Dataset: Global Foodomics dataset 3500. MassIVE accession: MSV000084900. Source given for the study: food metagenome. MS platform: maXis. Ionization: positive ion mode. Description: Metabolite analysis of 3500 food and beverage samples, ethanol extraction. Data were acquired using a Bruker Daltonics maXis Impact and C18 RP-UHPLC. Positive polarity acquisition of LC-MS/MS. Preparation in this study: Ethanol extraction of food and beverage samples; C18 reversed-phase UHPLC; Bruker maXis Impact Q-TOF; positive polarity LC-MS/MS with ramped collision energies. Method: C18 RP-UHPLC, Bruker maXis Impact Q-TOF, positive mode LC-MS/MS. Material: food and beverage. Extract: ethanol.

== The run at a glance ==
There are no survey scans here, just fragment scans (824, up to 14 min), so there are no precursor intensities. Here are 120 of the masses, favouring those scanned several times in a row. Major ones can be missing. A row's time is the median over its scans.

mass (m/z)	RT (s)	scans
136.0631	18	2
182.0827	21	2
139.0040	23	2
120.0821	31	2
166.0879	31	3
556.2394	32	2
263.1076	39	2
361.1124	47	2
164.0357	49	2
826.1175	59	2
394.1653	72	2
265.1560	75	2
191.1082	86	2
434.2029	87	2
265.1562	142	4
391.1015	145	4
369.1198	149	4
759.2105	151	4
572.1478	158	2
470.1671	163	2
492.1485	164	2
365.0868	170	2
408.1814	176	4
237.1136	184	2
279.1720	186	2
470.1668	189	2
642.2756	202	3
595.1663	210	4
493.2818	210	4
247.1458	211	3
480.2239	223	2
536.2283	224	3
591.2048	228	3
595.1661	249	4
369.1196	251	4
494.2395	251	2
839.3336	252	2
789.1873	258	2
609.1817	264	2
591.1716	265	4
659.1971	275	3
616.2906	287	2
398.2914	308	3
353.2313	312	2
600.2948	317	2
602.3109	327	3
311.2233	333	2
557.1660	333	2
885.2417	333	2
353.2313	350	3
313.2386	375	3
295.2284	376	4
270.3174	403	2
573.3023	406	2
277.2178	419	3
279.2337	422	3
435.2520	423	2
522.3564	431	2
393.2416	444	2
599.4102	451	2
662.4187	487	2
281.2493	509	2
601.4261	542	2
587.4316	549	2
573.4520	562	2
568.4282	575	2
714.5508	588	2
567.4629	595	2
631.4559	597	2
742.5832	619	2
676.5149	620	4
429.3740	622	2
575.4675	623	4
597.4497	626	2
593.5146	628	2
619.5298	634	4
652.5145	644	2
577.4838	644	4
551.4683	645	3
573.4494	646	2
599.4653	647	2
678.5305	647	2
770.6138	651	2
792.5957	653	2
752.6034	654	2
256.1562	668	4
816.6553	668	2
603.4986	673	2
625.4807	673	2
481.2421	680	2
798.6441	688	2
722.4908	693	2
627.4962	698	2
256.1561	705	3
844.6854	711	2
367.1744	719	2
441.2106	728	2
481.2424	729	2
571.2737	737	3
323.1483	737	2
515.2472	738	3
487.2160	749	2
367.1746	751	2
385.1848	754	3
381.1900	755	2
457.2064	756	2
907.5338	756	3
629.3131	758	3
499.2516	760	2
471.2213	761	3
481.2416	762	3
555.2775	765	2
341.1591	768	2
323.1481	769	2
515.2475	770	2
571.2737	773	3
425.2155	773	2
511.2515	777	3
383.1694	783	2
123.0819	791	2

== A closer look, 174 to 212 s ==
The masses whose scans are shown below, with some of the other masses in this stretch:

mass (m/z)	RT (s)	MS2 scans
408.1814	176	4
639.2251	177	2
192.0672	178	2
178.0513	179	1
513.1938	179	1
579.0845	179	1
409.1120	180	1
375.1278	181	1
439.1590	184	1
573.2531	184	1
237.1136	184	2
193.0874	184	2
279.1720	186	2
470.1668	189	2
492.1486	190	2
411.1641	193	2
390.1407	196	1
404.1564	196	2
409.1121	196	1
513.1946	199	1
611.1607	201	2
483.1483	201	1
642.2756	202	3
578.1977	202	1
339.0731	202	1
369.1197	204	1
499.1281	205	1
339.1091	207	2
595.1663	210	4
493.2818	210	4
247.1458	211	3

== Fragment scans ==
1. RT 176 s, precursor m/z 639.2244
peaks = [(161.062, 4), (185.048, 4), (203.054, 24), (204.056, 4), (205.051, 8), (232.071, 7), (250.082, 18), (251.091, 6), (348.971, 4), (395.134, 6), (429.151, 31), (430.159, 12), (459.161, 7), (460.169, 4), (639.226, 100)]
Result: Likely formula C28H40O15 ([M+Na]+, ion C28H40NaO15+).
Fragment ions: 161.062 = C10H9O2+; 185.048 = C8H9O5+; 203.054 = C6H12NaO6+; 639.226 = precursor

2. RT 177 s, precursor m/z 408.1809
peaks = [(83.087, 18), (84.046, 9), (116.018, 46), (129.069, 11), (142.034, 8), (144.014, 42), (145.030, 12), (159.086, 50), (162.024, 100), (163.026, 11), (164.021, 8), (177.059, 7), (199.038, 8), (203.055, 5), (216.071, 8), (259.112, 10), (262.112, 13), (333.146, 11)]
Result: Likely formula C16H29N3O7S ([M+H]+, ion C16H30N3O7S+). Likely class: Carboxylic acids and derivatives.
Fragment ions: 83.087 = C6H11+; 84.046 = C4H6NO+; 116.018 = C4H6NOS+; 129.069 = C5H9N2O2+; 145.030 = C9H5O2+; 159.086 = C8H15OS+; 162.024 = C5H8NO3S+; 164.021 = C4H6NO6+; 199.038 = C7H7N2O5+; 216.071 = C9H14NO3S+
Structure candidates for C16H29N3O7S [M+H]+, most likely first: CCCC(CCO)SCC(NC(=O)CCC(N)C(=O)O)C(=O)NCC(=O)O: 0.18; CCCCCC(O)SCC(NC(=O)CCC(N)C(=O)O)C(=O)NCC(=O)O: 0.04; not listed: 0.78

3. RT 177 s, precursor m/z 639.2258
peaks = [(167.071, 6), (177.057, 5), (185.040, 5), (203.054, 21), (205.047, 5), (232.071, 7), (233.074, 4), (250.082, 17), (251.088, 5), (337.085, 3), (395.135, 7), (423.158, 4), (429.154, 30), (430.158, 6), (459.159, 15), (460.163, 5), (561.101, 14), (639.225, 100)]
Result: Likely formula C28H40O15 ([M+Na]+, ion C28H40NaO15+).
Fragment ions: 167.071 = C9H11O3+; 177.057 = C10H9O3+; 203.054 = C6H12NaO6+; 423.158 = C17H27O12+; 429.154 = C21H26NaO8+; 639.225 = precursor
Structure candidates for C28H40O15 [M+Na]+, most likely first: COc1cc(C(OC2OC(CO)C(O)C(O)C2O)C(CO)Oc2c(OC)cc(CC(O)CO)cc2OC)cc(OC)c1O (in silico): 0.14; COc1cc(C(OC2OC(CO)C(O)C(O)C2O)C(CO)Oc2c(OC)cc(C(O)CCO)cc2OC)cc(OC)c1O (in silico): 0.03; COc1cc(C(O)C(COC2OC(CO)C(O)C(O)C2O)Oc2c(OC)cc(CC(O)CO)cc2OC)cc(OC)c1O (in silico): 0.03; not listed: 0.80

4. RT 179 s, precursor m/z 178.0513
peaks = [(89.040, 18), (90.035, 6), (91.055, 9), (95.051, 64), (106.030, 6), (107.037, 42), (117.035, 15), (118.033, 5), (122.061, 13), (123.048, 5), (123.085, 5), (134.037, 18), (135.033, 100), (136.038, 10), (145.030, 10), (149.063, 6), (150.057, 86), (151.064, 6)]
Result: The ion is C9H8NO3+.
Fragment ions: 89.040 = C7H5+ (C2H3NO3 lost); 90.035 = C6H4N+ (C3H4O3 lost); 91.055 = C7H7+ (C2HNO3 lost); 95.051 = C6H7O+ (C3HNO2 lost); 106.030 = C6H4NO+ (C3H4O2 lost); 117.035 = C8H5O+ (CH3NO2 lost); 122.061 = C7H8NO+ (C2O2 lost); 150.057 = C8H8NO2+ (CO lost)

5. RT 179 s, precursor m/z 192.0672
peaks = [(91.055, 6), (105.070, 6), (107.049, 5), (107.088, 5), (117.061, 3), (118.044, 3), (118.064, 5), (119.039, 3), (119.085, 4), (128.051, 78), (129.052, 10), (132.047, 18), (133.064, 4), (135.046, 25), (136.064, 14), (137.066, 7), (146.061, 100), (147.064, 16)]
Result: [M+H]+ of C10H9NO3, probably (2-oxo-2,3-dihydro-1H-indol-3-yl)acetic acid, O=C(O)CC1C(O)=Nc2ccccc21. Likely class: Indoles and derivatives.
Fragment ions: 91.055 = C7H7+ benzyl/tropylium; 105.070 = C8H9+ (C2HNO3 lost); 107.049 = C7H7O+ (C3H3NO2 lost); 128.051 = C9H6N+ (CH2O2 + H2O lost); 132.047 = C8H6NO+ (C2H4O2 lost); 135.046 = C8H7O2+ (C2H3NO lost); 146.061 = C9H8NO+ (CH2O2 lost)
Structure candidates for C10H9NO3 [M+H]+, most likely first: (2-oxo-2,3-dihydro-1H-indol-3-yl)acetic acid, O=C(O)CC1C(O)=Nc2ccccc21: 0.85; not listed: 0.15

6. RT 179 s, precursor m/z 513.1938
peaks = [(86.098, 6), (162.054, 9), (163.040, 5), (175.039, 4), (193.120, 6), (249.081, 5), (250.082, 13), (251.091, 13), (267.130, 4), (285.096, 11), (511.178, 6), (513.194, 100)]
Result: Tentative composition C23H33N2O9S+. This ion alone may not settle the call.
Fragment ions: 86.098 = C5H12N+; 163.040 = C9H7O3+; 175.039 = C5H7N2O5+; 193.120 = C7H17N2O4+; 249.081 = C10H17O5S+; 267.130 = C11H23O5S+; 513.194 = precursor

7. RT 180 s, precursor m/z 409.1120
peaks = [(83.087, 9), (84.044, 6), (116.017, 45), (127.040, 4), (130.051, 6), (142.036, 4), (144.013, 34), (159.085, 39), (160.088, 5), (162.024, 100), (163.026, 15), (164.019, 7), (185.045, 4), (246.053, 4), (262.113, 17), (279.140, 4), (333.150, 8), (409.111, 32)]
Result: Tentative composition C17H22NaO10+. This scan alone may not settle the call. Some main peaks are unassigned, so the spectrum may be mixed.

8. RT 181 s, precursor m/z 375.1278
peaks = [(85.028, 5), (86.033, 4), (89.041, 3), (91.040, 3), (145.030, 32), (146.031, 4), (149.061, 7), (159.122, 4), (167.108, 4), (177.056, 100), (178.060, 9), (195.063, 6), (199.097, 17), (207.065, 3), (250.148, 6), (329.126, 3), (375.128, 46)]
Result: Likely formula C14H24O10 ([M+Na]+, ion C14H24NaO10+).
Fragment ions: 145.030 = C9H5O2+; 149.061 = C9H9O2+; 195.063 = C8H12NaO4+; 199.097 = C8H16NaO4+; 375.128 = precursor

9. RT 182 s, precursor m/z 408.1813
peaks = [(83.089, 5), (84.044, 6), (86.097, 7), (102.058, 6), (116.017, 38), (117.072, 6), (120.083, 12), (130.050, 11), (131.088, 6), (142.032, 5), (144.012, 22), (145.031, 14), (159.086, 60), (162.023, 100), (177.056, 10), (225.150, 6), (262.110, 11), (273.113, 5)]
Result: Likely formula C16H29N3O7S ([M+H]+, ion C16H30N3O7S+). Likely class: Carboxylic acids and derivatives.
Fragment ions: 84.044 = C4H6NO+; 86.097 = C5H12N+; 116.017 = C4H6NOS+; 117.072 = C9H9+; 120.083 = C8H10N+; 130.050 = C5H8NO3+; 131.088 = C10H11+; 142.032 = C6H8NOS+; 144.012 = C5H6NO2S+; 145.031 = C9H5O2+; 159.086 = C8H15OS+; 162.023 = C5H8NO3S+; 177.056 = C10H9O3+; 225.150 = C13H21O3+; 262.110 = C14H16NO4+
Structure candidates for C16H29N3O7S [M+H]+, most likely first: CCCC(CCO)SCC(NC(=O)CCC(N)C(=O)O)C(=O)NCC(=O)O: 0.18; CCCCCC(O)SCC(NC(=O)CCC(N)C(=O)O)C(=O)NCC(=O)O: 0.04; not listed: 0.78

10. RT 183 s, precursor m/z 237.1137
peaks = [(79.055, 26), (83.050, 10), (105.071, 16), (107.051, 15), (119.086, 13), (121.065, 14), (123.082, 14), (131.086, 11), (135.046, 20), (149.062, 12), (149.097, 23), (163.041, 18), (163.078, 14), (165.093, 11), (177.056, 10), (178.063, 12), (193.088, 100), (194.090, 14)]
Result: Likely formula C13H16O4 ([M+H]+, ion C13H17O4+).
Fragment ions: 79.055 = C6H7+; 83.050 = C5H7O+; 105.071 = C8H9+; 107.051 = C7H7O+; 119.086 = C9H11+; 121.065 = C8H9O+; 123.082 = C8H11O+; 131.086 = C10H11+; 135.046 = C8H7O2+; 149.062 = C9H9O2+ (C4H8O2 lost); 149.097 = C10H13O+ (C3H4O3 lost); 163.041 = C9H7O3+ (C4H10O lost); 163.078 = C10H11O2+ (C3H6O2 lost); 165.093 = C10H13O2+ (C3H4O2 lost); 177.056 = C10H9O3+ (C3H8O lost); 193.088 = C11H13O3+ (C2H4O lost)

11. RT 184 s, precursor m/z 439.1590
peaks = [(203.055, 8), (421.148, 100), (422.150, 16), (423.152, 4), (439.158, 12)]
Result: Tentative composition C19H28NaO10+.
Fragment ions: 421.148 = C19H26NaO9+ (H2O lost); 439.158 = precursor

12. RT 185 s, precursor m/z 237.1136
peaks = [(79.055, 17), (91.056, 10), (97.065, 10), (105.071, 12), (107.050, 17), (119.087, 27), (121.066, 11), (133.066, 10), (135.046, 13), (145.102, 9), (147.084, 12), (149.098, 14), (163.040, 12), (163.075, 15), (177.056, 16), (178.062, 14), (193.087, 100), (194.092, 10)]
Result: Likely formula C13H16O4 ([M+H]+, ion C13H17O4+).
Fragment ions: 79.055 = C6H7+; 91.056 = C7H7+; 97.065 = C6H9O+; 105.071 = C8H9+; 107.050 = C7H7O+; 119.087 = C9H11+; 121.066 = C8H9O+; 133.066 = C9H9O+; 135.046 = C8H7O2+; 145.102 = C11H13+ (C2H4O4 lost); 149.098 = C10H13O+ (C3H4O3 lost); 163.040 = C9H7O3+ (C4H10O lost); 163.075 = C10H11O2+ (C3H6O2 lost); 177.056 = C10H9O3+ (C3H8O lost); 193.087 = C11H13O3+ (C2H4O lost)

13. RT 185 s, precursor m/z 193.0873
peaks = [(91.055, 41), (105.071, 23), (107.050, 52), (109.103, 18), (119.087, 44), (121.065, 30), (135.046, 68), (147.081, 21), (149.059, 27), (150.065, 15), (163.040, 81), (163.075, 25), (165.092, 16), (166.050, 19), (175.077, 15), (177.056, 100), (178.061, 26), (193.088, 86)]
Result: The ion is C11H13O3+.
Fragment ions: 91.055 = C7H7+; 105.071 = C8H9+ (C3H4O3 lost); 107.050 = C7H7O+ (C4H6O2 lost); 109.103 = C8H13+ (C3O3 lost); 119.087 = C9H11+ (C2H2O3 lost); 121.065 = C8H9O+ (C3H4O2 lost); 135.046 = C8H7O2+ (C3H6O lost); 147.081 = C10H11O+ (CH2O2 lost); 149.059 = C9H9O2+ (C2H4O lost); 163.040 = C9H7O3+ (C2H6 lost); 163.075 = C10H11O2+ (CH2O lost); 165.092 = C10H13O2+ (CO lost); 175.077 = C11H11O2+ (H2O lost); 177.056 = C10H9O3+ (CH4 lost); 193.088 = precursor

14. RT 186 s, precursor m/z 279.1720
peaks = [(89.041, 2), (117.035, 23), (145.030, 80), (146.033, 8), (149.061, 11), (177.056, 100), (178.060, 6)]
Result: [M+H]+ of C15H22N2O3, probably Feruloylcadaverine, COc1cc(C=CC(=O)NCCCCCN)ccc1O. Likely class: Cinnamic acids and derivatives.
Fragment ions: 117.035 = C8H5O+; 145.030 = C9H5O2+; 149.061 = C9H9O2+; 177.056 = C10H9O3+ feruloyl acylium
Structure candidates for C15H22N2O3 [M+H]+, most likely first: Feruloylcadaverine, COc1cc(C=CC(=O)NCCCCCN)ccc1O: 0.72; not listed: 0.28

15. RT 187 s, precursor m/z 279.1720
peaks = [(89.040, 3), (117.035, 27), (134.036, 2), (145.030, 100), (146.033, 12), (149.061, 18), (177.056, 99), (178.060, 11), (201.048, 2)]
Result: [M+H]+ of C15H22N2O3, probably Feruloylcadaverine, COc1cc(C=CC(=O)NCCCCCN)ccc1O. Likely class: Cinnamic acids and derivatives.
Fragment ions: 117.035 = C8H5O+; 145.030 = C9H5O2+; 149.061 = C9H9O2+; 177.056 = C10H9O3+ feruloyl acylium
Structure candidates for C15H22N2O3 [M+H]+, most likely first: Feruloylcadaverine, COc1cc(C=CC(=O)NCCCCCN)ccc1O: 0.72; not listed: 0.28

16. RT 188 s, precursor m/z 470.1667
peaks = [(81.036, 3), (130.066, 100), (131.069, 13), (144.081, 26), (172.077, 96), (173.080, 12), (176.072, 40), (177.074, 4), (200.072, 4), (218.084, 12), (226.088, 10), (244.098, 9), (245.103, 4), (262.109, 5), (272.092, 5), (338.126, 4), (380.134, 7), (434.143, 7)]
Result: Likely formula C21H27NO11 ([M+H]+, ion C21H28NO11+).
Fragment ions: 130.066 = C9H8N+; 144.081 = C10H10N+; 172.077 = C11H10NO+; 176.072 = C10H10NO2+; 218.084 = C12H12NO3+; 226.088 = C14H12NO2+; 244.098 = C14H14NO3+; 262.109 = C14H16NO4+
Structure candidates for C21H27NO11 [M+H]+, most likely first: O=C(Cc1cn(C2OC(CO)C(O)C2O)c2ccccc12)OCC1OC(O)C(O)C(O)C1O (in silico): 0.09; O=C(O)Cc1cn(C2OCC(O)C(O)C2OC2OC(CO)C(O)C(O)C2O)c2ccccc12: 0.04; O=C(Cc1cn(C2OC(CO)C(O)C2O)c2ccccc12)OC1OC(CO)C(O)C(O)C1O (in silico): 0.03; not listed: 0.84

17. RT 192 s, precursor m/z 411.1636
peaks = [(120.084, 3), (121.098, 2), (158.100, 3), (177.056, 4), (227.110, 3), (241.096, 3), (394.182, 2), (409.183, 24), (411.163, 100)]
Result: Tentative composition C18H28NaO9+. This scan alone may not settle the call.

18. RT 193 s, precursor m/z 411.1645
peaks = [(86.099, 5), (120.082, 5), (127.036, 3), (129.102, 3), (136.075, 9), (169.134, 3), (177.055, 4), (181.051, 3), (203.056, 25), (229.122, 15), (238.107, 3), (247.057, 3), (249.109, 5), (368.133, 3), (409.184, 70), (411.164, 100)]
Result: Likely formula C18H28O9 ([M+Na]+, ion C18H28NaO9+).

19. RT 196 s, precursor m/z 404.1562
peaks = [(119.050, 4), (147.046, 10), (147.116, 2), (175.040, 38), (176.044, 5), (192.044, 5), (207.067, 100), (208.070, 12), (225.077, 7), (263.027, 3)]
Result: [M+NH4]+ of C17H22O10; probably Sinapoylhexoside, COc1cc(C=CC(=O)OC2OC(CO)C(O)C(O)C2O)cc(OC)c1O or a near isomer. This scan alone may not settle the call.
Fragment ions: 147.046 = C9H7O2+; 175.040 = C10H7O3+; 207.067 = C11H11O4+; 225.077 = C11H13O5+
Structure candidates for C17H22O10 [M+NH4]+, most likely first: Sinapoylhexoside, COc1cc(C=CC(=O)OC2OC(CO)C(O)C(O)C2O)cc(OC)c1O: 0.33; Sinapic acid O-glucoside, COc1cc(C=CC(=O)O)cc(OC)c1OC1OC(CO)C(O)C(O)C1O: 0.12; not listed: 0.55

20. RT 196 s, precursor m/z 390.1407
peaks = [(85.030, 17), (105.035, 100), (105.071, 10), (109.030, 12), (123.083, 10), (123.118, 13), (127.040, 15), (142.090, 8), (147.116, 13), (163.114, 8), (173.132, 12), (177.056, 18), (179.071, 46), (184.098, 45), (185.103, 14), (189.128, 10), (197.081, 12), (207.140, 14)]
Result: Tentative composition C16H24NO10+. Likely class: Organooxygen compounds.
Fragment ions: 85.030 = C4H5O2+; 105.035 = C7H5O+; 105.071 = C8H9+; 109.030 = C6H5O2+; 123.083 = C8H11O+; 123.118 = C9H15+; 127.040 = C6H7O3+; 163.114 = C11H15O+; 173.132 = C13H17+; 177.056 = C10H9O3+; 179.071 = C10H11O3+; 184.098 = C9H14NO3+; 189.128 = C13H17O+; 197.081 = C10H13O4+; 207.140 = C13H19O2+

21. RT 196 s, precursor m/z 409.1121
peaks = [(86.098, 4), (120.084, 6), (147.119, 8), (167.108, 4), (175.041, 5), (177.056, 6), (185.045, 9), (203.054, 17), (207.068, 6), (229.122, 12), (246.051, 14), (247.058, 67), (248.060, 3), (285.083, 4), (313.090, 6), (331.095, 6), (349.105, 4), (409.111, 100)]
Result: Appears at about the same time as scan 19, and the two masses fit one molecule, C17H22O10, as [M+NH4]+ there and [M+Na]+ here. [M+Na]+ of C17H22O10; a weak lead is Sinapoylhexoside, COc1cc(C=CC(=O)OC2OC(CO)C(O)C(O)C2O)cc(OC)c1O or something close to it. This scan alone may not settle the call.
Fragment ions: 147.119 = C11H15+; 167.108 = C10H15O2+; 175.041 = C10H7O3+; 177.056 = C10H9O3+; 203.054 = C6H12NaO6+; 207.068 = C11H11O4+; 229.122 = C13H18NaO2+; 247.058 = C11H12NaO5+; 285.083 = C9H17O10+; 313.090 = C12H18NaO8+ (C5H4O2 lost); 409.111 = precursor
Structure candidates for C17H22O10 [M+Na]+, most likely first: Sinapoylhexoside, COc1cc(C=CC(=O)OC2OC(CO)C(O)C(O)C2O)cc(OC)c1O: 0.10; Sinapic acid O-glucoside, COc1cc(C=CC(=O)O)cc(OC)c1OC1OC(CO)C(O)C(O)C1O: 0.06; not listed: 0.84

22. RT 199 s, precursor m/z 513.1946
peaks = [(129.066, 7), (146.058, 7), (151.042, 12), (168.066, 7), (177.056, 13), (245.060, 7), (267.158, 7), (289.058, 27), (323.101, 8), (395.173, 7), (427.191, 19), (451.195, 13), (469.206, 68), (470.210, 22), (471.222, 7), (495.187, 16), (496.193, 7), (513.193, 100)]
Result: Mass differences fit H2O to 495.187, CO2 to 469.206.

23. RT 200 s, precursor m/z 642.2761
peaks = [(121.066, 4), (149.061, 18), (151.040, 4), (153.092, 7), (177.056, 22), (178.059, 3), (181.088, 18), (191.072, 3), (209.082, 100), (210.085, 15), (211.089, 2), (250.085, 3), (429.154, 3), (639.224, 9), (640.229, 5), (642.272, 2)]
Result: Likely formula C30H40O14 ([M+NH4]+, ion C30H44NO14+).
Fragment ions: 121.066 = C8H9O+; 149.061 = C9H9O2+; 153.092 = C9H13O2+; 177.056 = C10H9O3+; 181.088 = C10H13O3+

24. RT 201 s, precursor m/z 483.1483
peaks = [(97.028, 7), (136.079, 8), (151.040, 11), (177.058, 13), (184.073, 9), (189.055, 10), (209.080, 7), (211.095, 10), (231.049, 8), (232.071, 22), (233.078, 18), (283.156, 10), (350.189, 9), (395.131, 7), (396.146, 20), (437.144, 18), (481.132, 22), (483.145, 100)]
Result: Mass differences fit CH2O2 to 437.144. Candidate ion formulas, none certain: C21H27N2O9S+, score 0.13.

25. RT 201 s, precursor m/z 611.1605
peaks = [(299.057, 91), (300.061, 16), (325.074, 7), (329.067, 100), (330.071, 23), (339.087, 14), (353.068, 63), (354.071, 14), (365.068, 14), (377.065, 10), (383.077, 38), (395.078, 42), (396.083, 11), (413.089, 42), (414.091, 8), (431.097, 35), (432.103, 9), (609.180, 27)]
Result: The ion is C27H31O16+. Likely class: Flavonoids.
Fragment ions: 299.057 = C16H11O6+; 325.074 = C18H13O6+; 329.067 = C17H13O7+; 339.087 = C19H15O6+; 353.068 = C19H13O7+; 383.077 = C20H15O8+; 413.089 = C21H17O9+

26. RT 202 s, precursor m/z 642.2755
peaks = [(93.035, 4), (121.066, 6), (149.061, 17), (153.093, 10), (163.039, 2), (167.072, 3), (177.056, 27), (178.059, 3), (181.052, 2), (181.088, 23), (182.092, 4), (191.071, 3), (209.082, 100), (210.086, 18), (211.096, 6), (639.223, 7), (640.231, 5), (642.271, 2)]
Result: Likely formula C30H40O14 ([M+NH4]+, ion C30H44NO14+).
Fragment ions: 93.035 = C6H5O+; 121.066 = C8H9O+; 149.061 = C9H9O2+; 153.093 = C9H13O2+; 177.056 = C10H9O3+; 181.088 = C10H13O3+

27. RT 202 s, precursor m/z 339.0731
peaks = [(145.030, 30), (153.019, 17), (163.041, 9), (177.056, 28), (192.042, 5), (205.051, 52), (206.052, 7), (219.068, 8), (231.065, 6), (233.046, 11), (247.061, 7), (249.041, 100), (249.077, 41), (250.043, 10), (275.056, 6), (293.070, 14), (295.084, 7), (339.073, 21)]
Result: Likely formula C15H14O9 ([M+H]+, ion C15H15O9+).
Fragment ions: 145.030 = C9H5O2+; 153.019 = C7H5O4+; 163.041 = C9H7O3+; 177.056 = C10H9O3+; 205.051 = C11H9O4+; 219.068 = C12H11O4+; 231.065 = C13H11O4+; 233.046 = C12H9O5+; 247.061 = C13H11O5+ (C2H4O4 lost); 249.041 = C12H9O6+ (C3H6O3 lost); 249.077 = C13H13O5+ (C2H2O4 lost); 275.056 = C14H11O6+ (CH2O2 + H2O lost); 293.070 = C14H13O7+ (CH2O2 lost); 295.084 = C14H15O7+ (CO2 lost); 339.073 = precursor

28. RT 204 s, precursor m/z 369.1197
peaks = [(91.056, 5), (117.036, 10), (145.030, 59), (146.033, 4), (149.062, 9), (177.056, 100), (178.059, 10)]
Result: Neutral formula C17H20O9 ([M+H]+); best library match 4-Feruloylquinic acid, SMILES OC1CC(O)(C(=O)O)CC(O)C1OC(=O)C=Cc1ccc(O)c(OC)c1. The isomer 3-O-Feruloylquinic acid (COc1cc(C=CC(=O)OC2CC(O)(C(=O)O)CC(O)C2O)ccc1O) fits about as well. (Organooxygen compounds).
Fragment ions: 117.036 = C8H5O+; 145.030 = C9H5O2+; 149.062 = C9H9O2+; 177.056 = C10H9O3+

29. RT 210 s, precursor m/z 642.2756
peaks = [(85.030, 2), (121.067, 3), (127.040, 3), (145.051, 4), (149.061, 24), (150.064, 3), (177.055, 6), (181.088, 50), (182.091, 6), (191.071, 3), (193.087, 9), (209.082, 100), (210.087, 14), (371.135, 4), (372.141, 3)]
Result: Likely formula C30H40O14 ([M+NH4]+, ion C30H44NO14+).
Fragment ions: 145.051 = C6H9O4+; 149.061 = C9H9O2+; 177.055 = C10H9O3+; 181.088 = C10H13O3+; 193.087 = C11H13O3+; 371.135 = C17H23O9+

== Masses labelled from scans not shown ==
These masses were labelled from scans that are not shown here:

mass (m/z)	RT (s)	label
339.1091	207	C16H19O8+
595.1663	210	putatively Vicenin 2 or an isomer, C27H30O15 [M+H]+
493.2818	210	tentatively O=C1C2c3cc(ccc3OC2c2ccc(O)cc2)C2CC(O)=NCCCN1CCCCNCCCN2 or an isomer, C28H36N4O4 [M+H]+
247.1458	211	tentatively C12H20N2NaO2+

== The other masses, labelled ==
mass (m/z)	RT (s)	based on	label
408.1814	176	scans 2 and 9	probably C16H29N3O7S [M+H]+
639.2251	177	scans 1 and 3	probably C28H40O15 [M+Na]+
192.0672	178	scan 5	likely (2-oxo-2,3-dihydro-1H-indol-3-yl)acetic acid, C10H9NO3 [M+H]+
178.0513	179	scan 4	C9H8NO3+
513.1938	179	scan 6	tentatively C23H33N2O9S+
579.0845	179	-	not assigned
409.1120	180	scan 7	tentatively C17H22NaO10+ (the spectrum may be mixed)
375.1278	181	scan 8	probably C14H24O10 [M+Na]+
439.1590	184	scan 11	tentatively C19H28NaO10+
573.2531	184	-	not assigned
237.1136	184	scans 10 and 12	probably C13H16O4 [M+H]+
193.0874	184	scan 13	C11H13O3+
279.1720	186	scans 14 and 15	likely Feruloylcadaverine, C15H22N2O3 [M+H]+
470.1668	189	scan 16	probably C21H27NO11 [M+H]+
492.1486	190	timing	probably [M+Na]+ of the molecule that gives 470.1668 (C21H27NO11)
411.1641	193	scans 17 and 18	probably C18H28O9 [M+Na]+
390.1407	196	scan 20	tentatively C16H24NO10+
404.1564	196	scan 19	likely Sinapoylhexoside or an isomer, C17H22O10 [M+NH4]+
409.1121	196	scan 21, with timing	probably [M+Na]+ of the molecule that gives 404.1564 (likely Sinapoylhexoside or an isomer)
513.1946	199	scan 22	not assigned
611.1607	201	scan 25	C27H31O16+
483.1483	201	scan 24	not assigned
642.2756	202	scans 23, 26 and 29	probably C30H40O14 [M+NH4]+
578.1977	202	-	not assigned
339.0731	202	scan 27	probably C15H14O9 [M+H]+
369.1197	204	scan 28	putatively 4-Feruloylquinic acid or an isomer, C17H20O9 [M+H]+
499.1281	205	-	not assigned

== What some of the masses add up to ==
- At 189 s, 2 masses probably come from one molecule, C21H27NO11: 470.1668 [M+H]+ and 492.1486 [M+Na]+.
- At 196 s, 2 masses probably come from one molecule, likely Sinapoylhexoside or an isomer (C17H22O10): 404.1564 [M+NH4]+ and 409.1121 [M+Na]+.